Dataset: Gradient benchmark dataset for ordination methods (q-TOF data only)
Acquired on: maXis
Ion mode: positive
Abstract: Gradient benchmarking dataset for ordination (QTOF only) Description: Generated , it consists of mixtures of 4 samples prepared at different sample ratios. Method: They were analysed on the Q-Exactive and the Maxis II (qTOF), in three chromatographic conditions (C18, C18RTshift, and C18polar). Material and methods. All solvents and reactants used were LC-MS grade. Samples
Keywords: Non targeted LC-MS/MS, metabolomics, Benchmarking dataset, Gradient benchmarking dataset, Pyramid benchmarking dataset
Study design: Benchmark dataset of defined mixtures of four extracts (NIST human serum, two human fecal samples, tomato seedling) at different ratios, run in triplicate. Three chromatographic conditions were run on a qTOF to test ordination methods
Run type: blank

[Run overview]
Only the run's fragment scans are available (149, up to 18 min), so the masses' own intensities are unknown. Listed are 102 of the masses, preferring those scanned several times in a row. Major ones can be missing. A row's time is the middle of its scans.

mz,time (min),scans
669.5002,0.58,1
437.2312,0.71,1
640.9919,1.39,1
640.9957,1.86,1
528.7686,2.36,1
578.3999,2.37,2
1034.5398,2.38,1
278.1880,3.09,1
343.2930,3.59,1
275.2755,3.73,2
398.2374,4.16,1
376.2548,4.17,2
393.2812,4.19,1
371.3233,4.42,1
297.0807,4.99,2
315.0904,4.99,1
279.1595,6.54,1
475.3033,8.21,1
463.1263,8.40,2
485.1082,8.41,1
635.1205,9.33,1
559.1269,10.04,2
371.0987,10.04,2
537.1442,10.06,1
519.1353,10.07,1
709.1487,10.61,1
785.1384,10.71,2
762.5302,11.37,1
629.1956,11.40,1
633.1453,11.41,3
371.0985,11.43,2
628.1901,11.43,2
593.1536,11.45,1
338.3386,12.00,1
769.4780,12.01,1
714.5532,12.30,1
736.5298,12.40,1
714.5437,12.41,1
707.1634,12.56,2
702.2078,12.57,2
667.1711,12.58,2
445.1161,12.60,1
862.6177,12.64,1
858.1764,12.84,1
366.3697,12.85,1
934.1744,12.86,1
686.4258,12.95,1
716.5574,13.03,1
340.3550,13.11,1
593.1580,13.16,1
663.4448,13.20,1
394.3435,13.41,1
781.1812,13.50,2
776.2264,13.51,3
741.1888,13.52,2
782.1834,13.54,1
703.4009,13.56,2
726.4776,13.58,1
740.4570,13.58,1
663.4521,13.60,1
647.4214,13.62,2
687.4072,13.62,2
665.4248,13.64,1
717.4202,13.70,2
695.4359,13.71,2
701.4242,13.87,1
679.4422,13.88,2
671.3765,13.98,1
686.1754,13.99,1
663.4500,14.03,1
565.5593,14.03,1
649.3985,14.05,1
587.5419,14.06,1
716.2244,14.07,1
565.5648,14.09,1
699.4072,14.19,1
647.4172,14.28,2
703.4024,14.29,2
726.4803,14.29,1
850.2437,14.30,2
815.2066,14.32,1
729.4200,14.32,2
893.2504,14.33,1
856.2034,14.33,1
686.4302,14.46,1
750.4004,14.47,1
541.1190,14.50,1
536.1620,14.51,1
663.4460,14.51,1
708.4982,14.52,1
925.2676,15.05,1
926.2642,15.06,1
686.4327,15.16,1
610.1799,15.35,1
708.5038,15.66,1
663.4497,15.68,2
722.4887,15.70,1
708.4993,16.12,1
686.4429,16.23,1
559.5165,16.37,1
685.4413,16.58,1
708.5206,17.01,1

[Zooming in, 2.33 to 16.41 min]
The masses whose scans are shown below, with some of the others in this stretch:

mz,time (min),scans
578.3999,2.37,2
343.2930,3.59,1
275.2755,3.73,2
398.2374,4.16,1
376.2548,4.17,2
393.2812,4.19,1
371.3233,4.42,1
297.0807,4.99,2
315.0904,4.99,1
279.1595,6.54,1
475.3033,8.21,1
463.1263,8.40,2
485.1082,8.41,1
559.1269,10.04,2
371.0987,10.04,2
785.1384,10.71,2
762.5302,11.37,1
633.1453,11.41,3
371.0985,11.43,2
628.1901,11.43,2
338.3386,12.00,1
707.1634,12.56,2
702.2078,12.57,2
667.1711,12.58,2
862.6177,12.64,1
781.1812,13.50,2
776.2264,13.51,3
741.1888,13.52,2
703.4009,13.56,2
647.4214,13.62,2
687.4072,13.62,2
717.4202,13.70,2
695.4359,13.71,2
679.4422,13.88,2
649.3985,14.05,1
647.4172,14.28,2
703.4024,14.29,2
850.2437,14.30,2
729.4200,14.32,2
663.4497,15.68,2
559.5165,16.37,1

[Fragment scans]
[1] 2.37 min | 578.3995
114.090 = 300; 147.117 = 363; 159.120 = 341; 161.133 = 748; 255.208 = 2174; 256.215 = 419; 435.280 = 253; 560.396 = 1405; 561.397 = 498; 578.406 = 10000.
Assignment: Tentatively CC1CCC2(NC1)OC1CC3C4CCC5CC(OC6OC(CO)C(O)C(O)C6O)CCC5(C)C4CCC3(C)C1C2C or a related isomer (C33H55NO7, [M+H]+). Likely class: Steroids and steroid derivatives.
Fragment ions: 114.090 = C6H12NO+ | 147.117 = C11H15+ | 161.133 = C12H17+ | 255.208 = C19H27+ | 560.396 = C33H54NO6+ (H2O lost) | 578.406 = C33H56NO7+ precursor

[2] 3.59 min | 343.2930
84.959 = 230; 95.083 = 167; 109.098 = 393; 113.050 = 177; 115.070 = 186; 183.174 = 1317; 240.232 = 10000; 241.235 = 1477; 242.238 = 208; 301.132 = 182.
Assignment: The ion is C19H39N2O3+. Likely class: Carboxylic acids and derivatives.
Fragment ions: 183.174 = C12H23O+ | 240.232 = C15H30NO+

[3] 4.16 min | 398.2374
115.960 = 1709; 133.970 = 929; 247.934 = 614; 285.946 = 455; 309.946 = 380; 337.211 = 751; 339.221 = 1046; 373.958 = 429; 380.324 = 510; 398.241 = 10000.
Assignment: The ion is C21H33N3NaO3+. Another ion of the same compound would help confirm this.

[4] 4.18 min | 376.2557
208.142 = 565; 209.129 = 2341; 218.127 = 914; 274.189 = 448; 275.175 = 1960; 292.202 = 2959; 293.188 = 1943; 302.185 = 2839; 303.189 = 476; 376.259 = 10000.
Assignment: Tentatively CC(C)(C)C(=O)Nc1cc(NC(=O)C(C)(C)C)cc(NC(=O)C(C)(C)C)c1 or a related isomer (C21H33N3O3, [M+H]+). Likely class: Benzene and substituted derivatives.
Possible structures for C21H33N3O3 [M+H]+ (probability): CC(C)(C)C(=O)Nc1cc(NC(=O)C(C)(C)C)cc(NC(=O)C(C)(C)C)c1: 0.41 | none of these: 0.59
Fragment ions: 208.142 = C11H18N3O+ | 209.129 = C11H17N2O2+ | 218.127 = C12H16N3O+ | 274.189 = C16H24N3O+ | 275.175 = C16H23N2O2+ | 292.202 = C16H26N3O2+ (C5H8O lost) | 302.185 = C17H24N3O2+ (C4H10O lost) | 376.259 = C21H34N3O3+ precursor

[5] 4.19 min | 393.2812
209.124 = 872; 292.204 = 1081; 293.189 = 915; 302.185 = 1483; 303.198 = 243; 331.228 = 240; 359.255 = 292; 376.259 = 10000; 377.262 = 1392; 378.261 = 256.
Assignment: Comes out with scan 4, and together they fit one molecule, C21H33N3O3, as [M+H]+ there and [M+NH4]+ here. Tentatively CC(C)(C)C(=O)Nc1cc(NC(=O)C(C)(C)C)cc(NC(=O)C(C)(C)C)c1 or a related isomer (C21H33N3O3, [M+NH4]+). Likely class: Benzene and substituted derivatives.
Possible structures for C21H33N3O3 [M+NH4]+ (probability): CC(C)(C)C(=O)Nc1cc(NC(=O)C(C)(C)C)cc(NC(=O)C(C)(C)C)c1: 0.39 | N-[3,5-bis(2-methylbutanoylamino)phenyl]-2-methylbutanamide, CCC(C)C(=O)Nc1cc(NC(=O)C(C)CC)cc(NC(=O)C(C)CC)c1: 0.05 | none of these: 0.56
Fragment ions: 292.204 = C16H26N3O2+ | 376.259 = C21H34N3O3+ (NH3 lost)

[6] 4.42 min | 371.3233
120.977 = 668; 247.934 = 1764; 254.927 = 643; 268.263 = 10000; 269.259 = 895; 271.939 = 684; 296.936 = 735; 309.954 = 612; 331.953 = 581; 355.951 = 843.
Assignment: Tentative composition C21H43N2O3+. A better scan would help confirm this.
Fragment ions: 268.263 = C17H34NO+ | 269.259 = C16H33N2O+

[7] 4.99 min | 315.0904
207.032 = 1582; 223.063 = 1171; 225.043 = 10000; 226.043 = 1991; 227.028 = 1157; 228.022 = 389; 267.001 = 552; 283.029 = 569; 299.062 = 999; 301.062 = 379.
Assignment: Reads as siloxane background ion.

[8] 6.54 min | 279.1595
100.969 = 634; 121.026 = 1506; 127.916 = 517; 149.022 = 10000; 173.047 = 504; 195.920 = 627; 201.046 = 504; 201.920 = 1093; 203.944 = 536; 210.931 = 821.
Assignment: Likely formula C16H22O4 ([M+H]+, ion C16H23O4+).
Possible structures for C16H22O4 [M+H]+ (probability): Dibutyl phthalate, CCCCOC(=O)c1ccccc1C(=O)OCCCC: 0.49 | Diisobutyl phthalate, CC(C)COC(=O)c1ccccc1C(=O)OCC(C)C: 0.05 | none of these: 0.46
Fragment ions: 149.022 = C8H5O3+

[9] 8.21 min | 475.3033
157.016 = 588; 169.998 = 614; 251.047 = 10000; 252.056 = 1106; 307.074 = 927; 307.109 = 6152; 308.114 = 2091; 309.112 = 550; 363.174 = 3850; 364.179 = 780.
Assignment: Likely formula C28H43O4P ([M+H]+, ion C28H44O4P+). Likely class: Organic phosphoric acids and derivatives.
Fragment ions: 307.109 = C16H20O4P+ | 363.174 = C20H28O4P+

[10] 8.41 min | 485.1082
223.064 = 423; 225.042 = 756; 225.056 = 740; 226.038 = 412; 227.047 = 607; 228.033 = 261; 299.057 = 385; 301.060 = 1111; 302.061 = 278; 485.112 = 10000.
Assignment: Tentative composition C23H21F3N2NaO3S+. Another ion of the same compound would help confirm this.

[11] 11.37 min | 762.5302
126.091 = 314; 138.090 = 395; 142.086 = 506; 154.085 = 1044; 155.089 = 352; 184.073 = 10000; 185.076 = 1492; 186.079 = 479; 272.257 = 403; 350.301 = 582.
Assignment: Likely formula C40H76NO10P ([M+H]+, ion C40H77NO10P+). Likely class: Glycerophospholipids.
Fragment ions: 142.086 = C7H12NO2+ | 154.085 = C8H12NO2+ | 184.073 = C5H15NO4P+ | 272.257 = C16H34NO2+ | 350.301 = C22H40NO2+

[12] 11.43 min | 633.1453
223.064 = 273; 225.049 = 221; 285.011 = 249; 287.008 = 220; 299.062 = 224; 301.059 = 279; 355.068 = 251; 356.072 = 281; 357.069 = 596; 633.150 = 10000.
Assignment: The ion is C27H30NaO16+. Another ion of the same compound would help confirm this.
Fragment ions: 285.011 = C7H9O12+ | 299.062 = C9H15O11+ | 633.150 = C27H30NaO16+ precursor

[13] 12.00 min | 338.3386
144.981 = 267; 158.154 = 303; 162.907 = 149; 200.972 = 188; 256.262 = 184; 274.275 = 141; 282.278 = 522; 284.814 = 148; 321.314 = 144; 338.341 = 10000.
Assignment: Tentative composition C22H44NO+. A better scan would help confirm this.

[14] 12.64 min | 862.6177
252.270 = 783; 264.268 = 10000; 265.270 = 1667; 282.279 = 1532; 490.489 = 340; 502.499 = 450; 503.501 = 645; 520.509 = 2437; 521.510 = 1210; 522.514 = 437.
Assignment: Likely formula C46H87NO13 ([M+H]+, ion C46H88NO13+). Likely class: Sphingolipids.
Fragment ions: 252.270 = C17H34N+ | 264.268 = C18H34N+ | 282.279 = C18H36NO+ | 502.499 = C34H64NO+ | 520.509 = C34H66NO2+

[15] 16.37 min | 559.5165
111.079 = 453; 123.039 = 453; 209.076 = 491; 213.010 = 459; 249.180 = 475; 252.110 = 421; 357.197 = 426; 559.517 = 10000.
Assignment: Tentative composition C34H68N2NaO2+. Another ion of the same compound would help confirm this.

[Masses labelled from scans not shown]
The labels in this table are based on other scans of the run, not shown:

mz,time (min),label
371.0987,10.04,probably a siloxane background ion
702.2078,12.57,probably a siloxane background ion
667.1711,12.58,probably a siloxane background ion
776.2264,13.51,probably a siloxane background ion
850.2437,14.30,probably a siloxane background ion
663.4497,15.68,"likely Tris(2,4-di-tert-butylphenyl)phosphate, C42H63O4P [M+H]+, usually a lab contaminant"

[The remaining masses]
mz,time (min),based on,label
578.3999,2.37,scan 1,"tentatively CC1CCC2(NC1)OC1CC3C4CCC5CC(OC6OC(CO)C(O)C(O)C6O)CCC5(C)C4CCC3(C)C1C2C or an isomer, C33H55NO7 [M+H]+"
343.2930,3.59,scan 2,C19H39N2O3+
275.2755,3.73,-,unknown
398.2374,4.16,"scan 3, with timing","probably [M+Na]+ of the molecule that gives 376.2548 (C21H33N3O3), usually a lab contaminant"
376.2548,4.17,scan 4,"tentatively CC(C)(C)C(=O)Nc1cc(NC(=O)C(C)(C)C)cc(NC(=O)C(C)(C)C)c1 or an isomer, C21H33N3O3 [M+H]+, usually a lab contaminant"
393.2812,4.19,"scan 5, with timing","probably [M+NH4]+ of the molecule that gives 376.2548 (C21H33N3O3), usually a lab contaminant"
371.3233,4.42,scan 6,tentatively C21H43N2O3+
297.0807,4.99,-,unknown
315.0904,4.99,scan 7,probably a siloxane background ion
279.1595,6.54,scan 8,probably C16H22O4 [M+H]+
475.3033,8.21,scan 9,probably C28H43O4P [M+H]+
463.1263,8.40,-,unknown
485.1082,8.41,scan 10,tentatively C23H21F3N2NaO3S+
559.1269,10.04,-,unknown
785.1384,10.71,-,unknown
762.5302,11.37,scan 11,probably C40H76NO10P [M+H]+
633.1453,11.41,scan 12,probably C27H30NaO16+
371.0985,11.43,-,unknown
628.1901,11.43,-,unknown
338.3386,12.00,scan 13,tentatively C22H44NO+
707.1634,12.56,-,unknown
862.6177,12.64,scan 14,probably C46H87NO13 [M+H]+
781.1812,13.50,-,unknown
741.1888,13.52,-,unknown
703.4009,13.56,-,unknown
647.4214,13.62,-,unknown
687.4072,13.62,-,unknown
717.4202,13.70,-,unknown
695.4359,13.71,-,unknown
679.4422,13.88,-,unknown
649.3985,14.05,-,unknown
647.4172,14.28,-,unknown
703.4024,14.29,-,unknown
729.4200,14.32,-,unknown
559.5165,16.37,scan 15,tentatively C34H68N2NaO2+

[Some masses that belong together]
- At 4.17 min, 3 masses probably come from one molecule, tentatively CC(C)(C)C(=O)Nc1cc(NC(=O)C(C)(C)C)cc(NC(=O)C(C)(C)C)c1 or an isomer (C21H33N3O3), usually a lab contaminant: 376.2548 [M+H]+, 398.2374 [M+Na]+ and 393.2812 [M+NH4]+.